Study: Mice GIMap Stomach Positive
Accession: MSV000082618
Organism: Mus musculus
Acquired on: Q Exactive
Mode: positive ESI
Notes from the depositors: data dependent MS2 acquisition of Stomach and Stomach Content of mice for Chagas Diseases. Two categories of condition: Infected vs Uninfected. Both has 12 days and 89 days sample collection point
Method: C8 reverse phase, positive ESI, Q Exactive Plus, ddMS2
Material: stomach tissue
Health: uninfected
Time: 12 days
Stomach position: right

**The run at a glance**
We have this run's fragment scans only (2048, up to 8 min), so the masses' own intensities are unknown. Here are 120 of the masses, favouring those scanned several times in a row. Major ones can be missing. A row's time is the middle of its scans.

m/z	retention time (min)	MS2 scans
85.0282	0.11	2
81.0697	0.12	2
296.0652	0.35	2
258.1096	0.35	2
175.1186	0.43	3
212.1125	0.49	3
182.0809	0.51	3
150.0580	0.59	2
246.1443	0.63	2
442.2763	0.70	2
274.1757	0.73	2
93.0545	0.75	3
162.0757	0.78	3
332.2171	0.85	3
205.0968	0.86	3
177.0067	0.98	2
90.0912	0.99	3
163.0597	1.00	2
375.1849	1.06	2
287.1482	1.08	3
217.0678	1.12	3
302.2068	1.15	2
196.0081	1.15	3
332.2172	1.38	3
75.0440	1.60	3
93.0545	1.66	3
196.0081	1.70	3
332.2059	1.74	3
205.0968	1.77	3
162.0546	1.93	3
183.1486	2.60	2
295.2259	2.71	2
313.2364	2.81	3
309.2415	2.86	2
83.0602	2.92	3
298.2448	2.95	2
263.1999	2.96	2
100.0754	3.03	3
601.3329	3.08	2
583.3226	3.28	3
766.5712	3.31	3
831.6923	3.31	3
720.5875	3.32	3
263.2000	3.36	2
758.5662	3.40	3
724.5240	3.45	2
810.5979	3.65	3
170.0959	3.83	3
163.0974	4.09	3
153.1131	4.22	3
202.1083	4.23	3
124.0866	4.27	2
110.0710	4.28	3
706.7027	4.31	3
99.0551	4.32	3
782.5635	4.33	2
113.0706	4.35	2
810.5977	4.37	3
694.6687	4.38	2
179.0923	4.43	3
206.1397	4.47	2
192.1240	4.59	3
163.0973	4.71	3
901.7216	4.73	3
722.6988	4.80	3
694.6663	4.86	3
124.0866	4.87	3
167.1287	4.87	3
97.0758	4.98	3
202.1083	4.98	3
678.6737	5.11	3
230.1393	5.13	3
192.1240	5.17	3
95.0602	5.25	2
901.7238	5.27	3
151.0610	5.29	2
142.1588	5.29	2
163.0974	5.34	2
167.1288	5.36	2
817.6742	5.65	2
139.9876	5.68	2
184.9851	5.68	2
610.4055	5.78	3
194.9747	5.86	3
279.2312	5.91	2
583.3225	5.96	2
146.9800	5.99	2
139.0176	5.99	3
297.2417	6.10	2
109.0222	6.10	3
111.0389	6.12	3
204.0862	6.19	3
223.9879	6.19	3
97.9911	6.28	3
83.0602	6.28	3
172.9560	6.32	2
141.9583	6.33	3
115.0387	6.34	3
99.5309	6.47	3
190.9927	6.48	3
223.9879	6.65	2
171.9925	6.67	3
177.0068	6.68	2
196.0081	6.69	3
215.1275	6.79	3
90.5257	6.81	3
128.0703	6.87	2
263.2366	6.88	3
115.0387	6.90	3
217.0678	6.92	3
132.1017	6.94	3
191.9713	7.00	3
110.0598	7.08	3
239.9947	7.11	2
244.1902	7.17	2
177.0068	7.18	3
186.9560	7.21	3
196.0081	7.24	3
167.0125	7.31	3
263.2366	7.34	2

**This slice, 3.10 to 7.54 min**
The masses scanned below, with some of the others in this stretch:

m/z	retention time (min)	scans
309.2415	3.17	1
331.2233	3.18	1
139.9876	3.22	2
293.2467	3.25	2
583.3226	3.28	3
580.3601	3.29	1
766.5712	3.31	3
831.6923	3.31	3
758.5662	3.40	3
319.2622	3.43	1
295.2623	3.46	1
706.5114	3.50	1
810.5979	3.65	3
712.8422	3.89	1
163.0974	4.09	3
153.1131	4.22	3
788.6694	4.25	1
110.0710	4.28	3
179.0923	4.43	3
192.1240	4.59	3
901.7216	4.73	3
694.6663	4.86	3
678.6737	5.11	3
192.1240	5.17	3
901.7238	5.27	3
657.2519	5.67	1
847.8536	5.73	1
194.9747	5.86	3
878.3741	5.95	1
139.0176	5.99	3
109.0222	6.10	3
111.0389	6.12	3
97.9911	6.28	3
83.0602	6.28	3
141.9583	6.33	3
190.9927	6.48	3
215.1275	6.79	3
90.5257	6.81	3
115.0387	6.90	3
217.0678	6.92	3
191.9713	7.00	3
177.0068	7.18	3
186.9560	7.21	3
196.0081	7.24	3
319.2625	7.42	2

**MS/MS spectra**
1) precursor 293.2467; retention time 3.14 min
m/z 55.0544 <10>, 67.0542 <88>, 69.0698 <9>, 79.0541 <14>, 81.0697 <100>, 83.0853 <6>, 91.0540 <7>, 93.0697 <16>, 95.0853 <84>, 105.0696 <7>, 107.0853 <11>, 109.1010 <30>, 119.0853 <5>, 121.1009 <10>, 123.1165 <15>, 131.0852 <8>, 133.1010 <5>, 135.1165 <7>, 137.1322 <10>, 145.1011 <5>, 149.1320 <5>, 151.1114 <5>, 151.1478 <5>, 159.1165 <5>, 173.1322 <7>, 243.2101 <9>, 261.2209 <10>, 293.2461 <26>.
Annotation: A weak lead: FA 18:3 methyl ester, C19H32O2, [M+H]+. Confidence 0.59.
Peaks:
  55.0544 = C4H7+
  67.0542 = C5H7+
  69.0698 = C5H9+
  79.0541 = C6H7+
  81.0697 = C6H9+
  83.0853 = C6H11+
  91.0540 = C7H7+
  93.0697 = C7H9+
  95.0853 = C7H11+ (loss of C12H22O2)
  105.0696 = C8H9+ (loss of C11H24O2)
  107.0853 = C8H11+ (loss of C11H22O2)
  109.1010 = C8H13+ (loss of C11H20O2)
  119.0853 = C9H11+ (loss of C10H22O2)
  121.1009 = C9H13+ (loss of C10H20O2)
  123.1165 = C9H15+ (loss of C10H18O2)
  131.0852 = C10H11+
  133.1010 = C10H13+ (loss of C9H20O2)
  135.1165 = C10H15+ (loss of C9H18O2)
  137.1322 = C10H17+ (loss of C9H16O2)
  145.1011 = C11H13+
  149.1320 = C11H17+ (loss of C8H16O2)
  151.1114 = C10H15O+ (loss of C9H18O)
  151.1478 = C11H19+ (loss of C8H14O2)
  159.1165 = C12H15+
  243.2101 = C18H27+
  261.2209 = C18H29O+ (loss of CH4O)
  293.2461 = precursor

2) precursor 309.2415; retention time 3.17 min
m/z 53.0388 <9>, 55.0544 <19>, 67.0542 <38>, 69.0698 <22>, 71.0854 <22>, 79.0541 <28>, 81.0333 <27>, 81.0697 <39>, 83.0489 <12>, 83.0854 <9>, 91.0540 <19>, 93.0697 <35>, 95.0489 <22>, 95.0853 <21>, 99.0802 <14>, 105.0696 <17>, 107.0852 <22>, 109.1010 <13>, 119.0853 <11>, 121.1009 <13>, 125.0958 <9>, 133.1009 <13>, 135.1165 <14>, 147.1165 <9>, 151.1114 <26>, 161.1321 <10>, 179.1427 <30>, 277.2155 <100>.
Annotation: A weak lead: FA 18:3;O methyl ester, C19H32O3, [M+H]+. Confidence 0.63.
Peaks:
  53.0388 = C4H5+
  55.0544 = C4H7+
  67.0542 = C5H7+
  69.0698 = C5H9+
  71.0854 = C5H11+
  79.0541 = C6H7+
  81.0333 = C5H5O+
  81.0697 = C6H9+
  83.0489 = C5H7O+
  83.0854 = C6H11+
  91.0540 = C7H7+
  93.0697 = C7H9+
  95.0489 = C6H7O+
  95.0853 = C7H11+
  99.0802 = C6H11O+
  105.0696 = C8H9+
  107.0852 = C8H11+
  109.1010 = C8H13+
  119.0853 = C9H11+ (loss of C10H22O3)
  121.1009 = C9H13+ (loss of C10H20O3)
  125.0958 = C8H13O+ (loss of C11H20O2)
  133.1009 = C10H13+ (loss of C9H20O3)
  135.1165 = C10H15+ (loss of C9H18O3)
  147.1165 = C11H15+ (loss of C8H18O3)
  151.1114 = C10H15O+ (loss of C9H18O2)
  161.1321 = C12H17+ (loss of C7H16O3)
  179.1427 = C12H19O+ (loss of C7H14O2)
  277.2155 = C18H29O2+ (loss of CH4O)

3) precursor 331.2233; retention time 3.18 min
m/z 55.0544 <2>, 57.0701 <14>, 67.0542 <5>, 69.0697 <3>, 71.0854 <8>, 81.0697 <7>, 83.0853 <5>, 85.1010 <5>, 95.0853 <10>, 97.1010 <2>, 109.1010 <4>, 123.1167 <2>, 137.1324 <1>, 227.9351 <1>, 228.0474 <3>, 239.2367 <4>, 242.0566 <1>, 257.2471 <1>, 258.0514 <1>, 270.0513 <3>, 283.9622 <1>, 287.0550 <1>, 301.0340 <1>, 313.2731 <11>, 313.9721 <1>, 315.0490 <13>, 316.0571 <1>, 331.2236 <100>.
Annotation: Appears at about the same time as scan 2, and the two masses fit one molecule, C19H32O3, as [M+H]+ there and [M+Na]+ here. A weak lead: FA 18:3;O methyl ester, C19H32O3, [M+Na]+. This ion alone may not settle the call. Confidence 0.60.
Peaks:
  55.0544 = C4H7+
  57.0701 = C4H9+
  67.0542 = C5H7+
  69.0697 = C5H9+
  71.0854 = C5H11+
  81.0697 = C6H9+
  83.0853 = C6H11+
  85.1010 = C6H13+
  95.0853 = C7H11+
  97.1010 = C7H13+
  109.1010 = C8H13+
  123.1167 = C9H15+
  137.1324 = C10H17+ (loss of C9H15NaO3)
  239.2367 = C16H31O+ (loss of C3HNaO2)
  331.2236 = precursor

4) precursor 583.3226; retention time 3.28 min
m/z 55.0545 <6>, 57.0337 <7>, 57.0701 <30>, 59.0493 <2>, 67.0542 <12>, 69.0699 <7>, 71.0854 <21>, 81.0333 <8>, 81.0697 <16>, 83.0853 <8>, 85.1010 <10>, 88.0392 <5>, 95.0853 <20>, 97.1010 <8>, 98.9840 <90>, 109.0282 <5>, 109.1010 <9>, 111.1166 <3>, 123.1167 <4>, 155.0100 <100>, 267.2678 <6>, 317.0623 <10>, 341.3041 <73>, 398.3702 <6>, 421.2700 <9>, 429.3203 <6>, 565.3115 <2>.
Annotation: A weak lead: LPI 18:0, C27H53O12P, [M+H-H2O]+. Confidence 0.53.
Peaks:
  55.0545 = C4H7+
  57.0337 = C3H5O+
  57.0701 = C4H9+
  67.0542 = C5H7+
  69.0699 = C5H9+
  71.0854 = C5H11+
  81.0333 = C5H5O+
  81.0697 = C6H9+
  83.0853 = C6H11+
  85.1010 = C6H13+
  95.0853 = C7H11+
  97.1010 = C7H13+
  98.9840 = H4O4P+
  109.0282 = C6H5O2+
  109.1010 = C8H13+
  155.0100 = C3H8O5P+
  267.2678 = C18H35O+
  317.0623 = C9H18O10P+
  341.3041 = C21H41O3+
  421.2700 = C21H42O6P+ (loss of C6H10O5)
  429.3203 = C24H45O6+ (loss of C3H7O5P)

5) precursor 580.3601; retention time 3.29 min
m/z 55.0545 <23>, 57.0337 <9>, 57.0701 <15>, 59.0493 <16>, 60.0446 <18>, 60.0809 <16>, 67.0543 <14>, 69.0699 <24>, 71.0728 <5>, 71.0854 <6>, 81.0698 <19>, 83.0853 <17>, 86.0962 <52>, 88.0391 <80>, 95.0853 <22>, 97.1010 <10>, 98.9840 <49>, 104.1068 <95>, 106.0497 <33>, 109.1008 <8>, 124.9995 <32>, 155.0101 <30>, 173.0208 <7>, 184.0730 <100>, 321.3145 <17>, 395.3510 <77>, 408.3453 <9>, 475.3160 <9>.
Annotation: A weak lead: LPS 22:1, C28H54NO9P, [M+H]+. Confidence 0.53.
Peaks:
  55.0545 = C4H7+
  57.0337 = C3H5O+
  57.0701 = C4H9+
  59.0493 = C3H7O+
  60.0446 = C2H6NO+
  60.0809 = C3H10N+
  67.0543 = C5H7+
  69.0699 = C5H9+
  71.0854 = C5H11+
  81.0698 = C6H9+
  83.0853 = C6H11+
  86.0962 = C5H12N+
  88.0391 = C3H6NO2+
  95.0853 = C7H11+
  97.1010 = C7H13+
  98.9840 = H4O4P+
  104.1068 = C5H14NO+
  106.0497 = C3H8NO3+
  109.1008 = C8H13+
  124.9995 = C2H6O4P+
  155.0101 = C3H8O5P+
  173.0208 = C3H10O6P+
  184.0730 = C5H15NO4P+
  321.3145 = C22H41O+
  395.3510 = C25H47O3+ (loss of C3H8NO6P)
  408.3453 = C25H46NO3+ (loss of C3H9O6P)
  475.3160 = C25H48O6P+ (loss of C3H7NO3)

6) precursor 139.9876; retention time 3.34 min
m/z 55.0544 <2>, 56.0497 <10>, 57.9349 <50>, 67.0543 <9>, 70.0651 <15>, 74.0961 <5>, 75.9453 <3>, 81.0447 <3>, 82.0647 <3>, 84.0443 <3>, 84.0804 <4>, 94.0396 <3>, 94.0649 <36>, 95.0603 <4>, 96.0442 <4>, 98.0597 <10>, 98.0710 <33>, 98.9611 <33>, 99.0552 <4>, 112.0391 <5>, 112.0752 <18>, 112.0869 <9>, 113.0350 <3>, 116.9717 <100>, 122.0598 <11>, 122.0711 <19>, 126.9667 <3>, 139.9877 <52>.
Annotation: Likely inorganic or metal-containing ion. A better scan would help confirm this. Confidence 0.78.

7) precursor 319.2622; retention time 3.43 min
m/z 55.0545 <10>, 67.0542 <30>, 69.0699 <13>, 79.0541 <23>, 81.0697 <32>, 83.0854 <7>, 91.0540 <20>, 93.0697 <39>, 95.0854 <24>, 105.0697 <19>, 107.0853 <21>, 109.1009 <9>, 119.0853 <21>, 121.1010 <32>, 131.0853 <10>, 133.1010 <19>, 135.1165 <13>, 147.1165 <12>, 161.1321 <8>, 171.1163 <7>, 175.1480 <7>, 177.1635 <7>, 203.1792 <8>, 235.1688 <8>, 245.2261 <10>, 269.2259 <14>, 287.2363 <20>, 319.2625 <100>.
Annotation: A weak lead: FA 20:3;O methyl ester, C21H36O3, [M+H-H2O]+. Confidence 0.74.
Peaks:
  55.0545 = C4H7+
  67.0542 = C5H7+
  69.0699 = C5H9+
  79.0541 = C6H7+
  81.0697 = C6H9+
  83.0854 = C6H11+
  91.0540 = C7H7+
  93.0697 = C7H9+
  95.0854 = C7H11+
  105.0697 = C8H9+
  107.0853 = C8H11+
  109.1009 = C8H13+
  119.0853 = C9H11+
  121.1010 = C9H13+ (loss of C12H22O2)
  131.0853 = C10H11+ (loss of C11H24O2)
  133.1010 = C10H13+ (loss of C11H22O2)
  135.1165 = C10H15+ (loss of C11H20O2)
  147.1165 = C11H15+ (loss of C10H20O2)
  161.1321 = C12H17+ (loss of C9H18O2)
  171.1163 = C13H15+
  175.1480 = C13H19+ (loss of C8H16O2)
  177.1635 = C13H21+ (loss of C8H14O2)
  203.1792 = C15H23+ (loss of C6H12O2)
  235.1688 = C15H23O2+ (loss of C6H12)
  245.2261 = C18H29+ (loss of C3H6O2)
  269.2259 = C20H29+
  287.2363 = C20H31O+ (loss of CH4O)
  319.2625 = precursor

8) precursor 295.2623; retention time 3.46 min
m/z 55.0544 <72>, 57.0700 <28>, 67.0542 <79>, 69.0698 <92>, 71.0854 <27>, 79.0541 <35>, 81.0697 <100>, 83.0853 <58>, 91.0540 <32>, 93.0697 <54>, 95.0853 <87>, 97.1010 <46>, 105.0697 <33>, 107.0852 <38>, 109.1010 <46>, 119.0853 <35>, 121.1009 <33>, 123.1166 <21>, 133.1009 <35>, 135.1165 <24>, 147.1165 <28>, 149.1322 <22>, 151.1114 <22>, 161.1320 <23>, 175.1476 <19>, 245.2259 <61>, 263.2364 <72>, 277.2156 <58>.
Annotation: A weak lead: FA 18:1;O methyl ester, C19H36O3, [M+H-H2O]+. Confidence 0.66.
Peaks:
  55.0544 = C4H7+
  57.0700 = C4H9+
  67.0542 = C5H7+
  69.0698 = C5H9+
  71.0854 = C5H11+
  79.0541 = C6H7+
  81.0697 = C6H9+
  83.0853 = C6H11+
  91.0540 = C7H7+
  93.0697 = C7H9+
  95.0853 = C7H11+
  97.1010 = C7H13+ (loss of C12H22O2)
  105.0697 = C8H9+
  107.0852 = C8H11+ (loss of C11H24O2)
  109.1010 = C8H13+ (loss of C11H22O2)
  119.0853 = C9H11+
  121.1009 = C9H13+ (loss of C10H22O2)
  123.1166 = C9H15+ (loss of C10H20O2)
  133.1009 = C10H13+
  135.1165 = C10H15+ (loss of C9H20O2)
  147.1165 = C11H15+
  149.1322 = C11H17+ (loss of C8H18O2)
  151.1114 = C10H15O+ (loss of C9H20O)
  161.1320 = C12H17+
  245.2259 = C18H29+
  263.2364 = C18H31O+ (loss of CH4O)

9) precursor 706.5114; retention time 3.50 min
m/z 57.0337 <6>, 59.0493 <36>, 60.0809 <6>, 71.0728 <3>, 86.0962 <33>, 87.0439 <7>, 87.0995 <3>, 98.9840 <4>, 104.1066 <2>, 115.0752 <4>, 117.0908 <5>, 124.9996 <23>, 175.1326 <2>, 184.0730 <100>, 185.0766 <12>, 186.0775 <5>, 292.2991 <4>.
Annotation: Low-mass fragments fit 117.0908 C6H13O2+, 87.0439 C4H7O2+, 86.0962 C5H12N+, 60.0809 C3H10N+, 59.0493 C3H7O+, 57.0337 C3H5O+.

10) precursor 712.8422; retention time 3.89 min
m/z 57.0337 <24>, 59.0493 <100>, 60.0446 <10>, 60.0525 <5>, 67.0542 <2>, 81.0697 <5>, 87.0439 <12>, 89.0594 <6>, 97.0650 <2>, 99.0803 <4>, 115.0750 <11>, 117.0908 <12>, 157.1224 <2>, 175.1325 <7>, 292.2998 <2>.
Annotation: Low-mass fragments fit 117.0908 C6H13O2+, 115.0750 C6H11O2+, 89.0594 C4H9O2+, 87.0439 C4H7O2+, 60.0446 C2H6NO+, 59.0493 C3H7O+, 57.0337 C3H5O+.

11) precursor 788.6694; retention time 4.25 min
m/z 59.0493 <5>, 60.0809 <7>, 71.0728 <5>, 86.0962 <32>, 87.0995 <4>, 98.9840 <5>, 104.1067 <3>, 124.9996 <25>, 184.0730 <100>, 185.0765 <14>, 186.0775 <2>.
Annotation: Low-mass fragments fit 86.0962 C5H12N+, 60.0809 C3H10N+, 59.0493 C3H7O+.

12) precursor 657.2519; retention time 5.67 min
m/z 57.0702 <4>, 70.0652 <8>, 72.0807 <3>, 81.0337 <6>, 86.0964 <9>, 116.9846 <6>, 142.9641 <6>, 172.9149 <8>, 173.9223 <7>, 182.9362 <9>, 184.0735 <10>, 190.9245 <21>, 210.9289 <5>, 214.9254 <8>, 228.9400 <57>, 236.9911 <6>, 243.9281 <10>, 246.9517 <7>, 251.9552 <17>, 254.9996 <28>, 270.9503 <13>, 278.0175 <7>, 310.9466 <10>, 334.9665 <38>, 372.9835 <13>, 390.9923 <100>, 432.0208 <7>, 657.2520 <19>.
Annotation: Low-mass fragments fit 86.0964 C5H12N+, 81.0337 C5H5O+, 70.0652 C4H8N+.

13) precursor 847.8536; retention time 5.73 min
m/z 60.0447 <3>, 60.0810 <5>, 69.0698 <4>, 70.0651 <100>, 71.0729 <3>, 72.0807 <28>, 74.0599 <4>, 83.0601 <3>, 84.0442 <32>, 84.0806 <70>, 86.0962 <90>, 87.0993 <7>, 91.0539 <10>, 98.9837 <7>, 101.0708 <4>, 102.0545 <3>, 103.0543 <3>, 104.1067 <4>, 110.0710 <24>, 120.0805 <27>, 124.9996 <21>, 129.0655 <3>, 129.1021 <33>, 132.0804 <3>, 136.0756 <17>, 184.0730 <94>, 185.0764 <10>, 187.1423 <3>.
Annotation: Low-mass fragments fit 136.0756 C8H10NO+, 129.1021 C6H13N2O+, 120.0805 C8H10N+, 110.0710 C5H8N3+, 91.0539 C7H7+, 86.0962 C5H12N+, 84.0806 C5H10N+, 84.0442 C4H6NO+, 72.0807 C4H10N+, 70.0651 C4H8N+. Often a marker: 136.0756 (tyrosine immonium), 120.0805 (phenylalanine immonium), 110.0710 (histidine immonium); isomers are possible.

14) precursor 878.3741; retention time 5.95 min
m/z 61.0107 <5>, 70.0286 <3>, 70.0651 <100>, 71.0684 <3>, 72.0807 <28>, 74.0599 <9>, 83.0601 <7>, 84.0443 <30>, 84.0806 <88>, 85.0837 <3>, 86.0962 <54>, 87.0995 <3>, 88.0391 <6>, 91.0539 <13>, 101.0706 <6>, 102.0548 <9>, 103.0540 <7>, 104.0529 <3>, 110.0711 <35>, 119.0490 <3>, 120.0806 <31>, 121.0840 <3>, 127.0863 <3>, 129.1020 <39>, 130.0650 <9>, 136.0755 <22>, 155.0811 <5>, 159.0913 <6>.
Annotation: Low-mass fragments fit 159.0913 C10H11N2+, 155.0811 C7H11N2O2+, 136.0755 C8H10NO+, 130.0650 C9H8N+, 129.1020 C6H13N2O+, 120.0806 C8H10N+, 110.0711 C5H8N3+, 103.0540 C8H7+, 102.0548 C4H8NO2+, 101.0706 C4H9N2O+, 91.0539 C7H7+, 88.0391 C3H6NO2+, 86.0962 C5H12N+, 84.0806 C5H10N+, 84.0443 C4H6NO+, 83.0601 C4H7N2+, 74.0599 C3H8NO+, 72.0807 C4H10N+, 70.0651 C4H8N+. Often a marker: 136.0755 (tyrosine immonium), 120.0806 (phenylalanine immonium), 110.0711 (histidine immonium); isomers are possible.

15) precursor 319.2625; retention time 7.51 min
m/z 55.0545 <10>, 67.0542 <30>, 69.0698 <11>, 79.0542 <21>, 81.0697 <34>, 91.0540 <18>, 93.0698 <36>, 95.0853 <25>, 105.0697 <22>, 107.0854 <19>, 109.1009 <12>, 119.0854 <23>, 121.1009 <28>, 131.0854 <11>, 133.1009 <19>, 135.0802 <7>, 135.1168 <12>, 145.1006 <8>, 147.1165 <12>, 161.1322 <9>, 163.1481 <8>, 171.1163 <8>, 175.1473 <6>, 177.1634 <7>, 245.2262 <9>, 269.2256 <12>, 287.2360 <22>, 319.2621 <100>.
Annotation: A weak lead: FA 20:3;O methyl ester, C21H36O3, [M+H-H2O]+. Confidence 0.74.
Peaks:
  55.0545 = C4H7+
  67.0542 = C5H7+
  69.0698 = C5H9+
  79.0542 = C6H7+
  81.0697 = C6H9+
  91.0540 = C7H7+
  93.0698 = C7H9+
  95.0853 = C7H11+
  105.0697 = C8H9+
  107.0854 = C8H11+
  109.1009 = C8H13+
  119.0854 = C9H11+
  121.1009 = C9H13+ (loss of C12H22O2)
  131.0854 = C10H11+ (loss of C11H24O2)
  133.1009 = C10H13+ (loss of C11H22O2)
  135.0802 = C9H11O+ (loss of C12H24O)
  135.1168 = C10H15+ (loss of C11H20O2)
  145.1006 = C11H13+ (loss of C10H22O2)
  147.1165 = C11H15+ (loss of C10H20O2)
  161.1322 = C12H17+ (loss of C9H18O2)
  163.1481 = C12H19+ (loss of C9H16O2)
  171.1163 = C13H15+
  175.1473 = C13H19+ (loss of C8H16O2)
  177.1634 = C13H21+ (loss of C8H14O2)
  245.2262 = C18H29+ (loss of C3H6O2)
  269.2256 = C20H29+
  287.2360 = C20H31O+ (loss of CH4O)
  319.2621 = precursor

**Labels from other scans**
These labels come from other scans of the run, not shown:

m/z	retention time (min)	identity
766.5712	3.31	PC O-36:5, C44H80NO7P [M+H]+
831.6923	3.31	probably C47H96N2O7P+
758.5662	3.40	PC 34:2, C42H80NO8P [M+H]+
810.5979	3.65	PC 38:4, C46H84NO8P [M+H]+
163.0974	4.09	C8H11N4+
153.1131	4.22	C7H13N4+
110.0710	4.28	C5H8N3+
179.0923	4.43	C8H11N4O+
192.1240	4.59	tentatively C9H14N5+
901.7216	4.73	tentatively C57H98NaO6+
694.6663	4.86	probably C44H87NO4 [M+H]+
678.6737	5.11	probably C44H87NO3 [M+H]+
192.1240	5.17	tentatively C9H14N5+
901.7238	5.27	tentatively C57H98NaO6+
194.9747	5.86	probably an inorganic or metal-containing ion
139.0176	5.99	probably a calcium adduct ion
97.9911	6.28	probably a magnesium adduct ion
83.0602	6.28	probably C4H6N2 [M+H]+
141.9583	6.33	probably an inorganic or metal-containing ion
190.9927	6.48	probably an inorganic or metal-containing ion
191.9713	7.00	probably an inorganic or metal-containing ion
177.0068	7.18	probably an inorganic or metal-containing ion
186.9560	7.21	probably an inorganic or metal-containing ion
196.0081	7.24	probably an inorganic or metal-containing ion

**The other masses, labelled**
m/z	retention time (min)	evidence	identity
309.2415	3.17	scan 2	tentatively FA 18:3;O methyl ester, C19H32O3 [M+H]+
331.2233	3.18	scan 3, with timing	probably [M+Na]+ of the molecule that gives 309.2415 (tentatively FA 18:3;O methyl ester)
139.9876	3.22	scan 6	probably an inorganic or metal-containing ion
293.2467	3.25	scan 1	tentatively FA 18:3 methyl ester, C19H32O2 [M+H]+
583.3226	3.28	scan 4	tentatively LPI 18:0, C27H53O12P [M+H-H2O]+
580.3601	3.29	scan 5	tentatively LPS 22:1, C28H54NO9P [M+H]+
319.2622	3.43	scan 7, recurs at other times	tentatively FA 20:3;O methyl ester, C21H36O3 [M+H-H2O]+ (perhaps background, or a peak's tail)
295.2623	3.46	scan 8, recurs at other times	tentatively FA 18:1;O methyl ester, C19H36O3 [M+H-H2O]+ (perhaps background, or a peak's tail)
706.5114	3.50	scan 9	unknown
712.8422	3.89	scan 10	unknown
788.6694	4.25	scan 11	unknown
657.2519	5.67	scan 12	unknown
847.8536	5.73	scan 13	unknown
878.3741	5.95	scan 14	unknown
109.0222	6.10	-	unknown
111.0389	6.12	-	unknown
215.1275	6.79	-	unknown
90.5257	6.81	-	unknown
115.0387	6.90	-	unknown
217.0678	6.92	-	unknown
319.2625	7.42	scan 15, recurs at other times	tentatively FA 20:3;O methyl ester, C21H36O3 [M+H-H2O]+ (perhaps background, or a peak's tail)

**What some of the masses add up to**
- At 3.17 min, 2 masses probably come from one molecule, tentatively FA 18:3;O methyl ester (C19H32O3): 309.2415 [M+H]+ and 331.2233 [M+Na]+.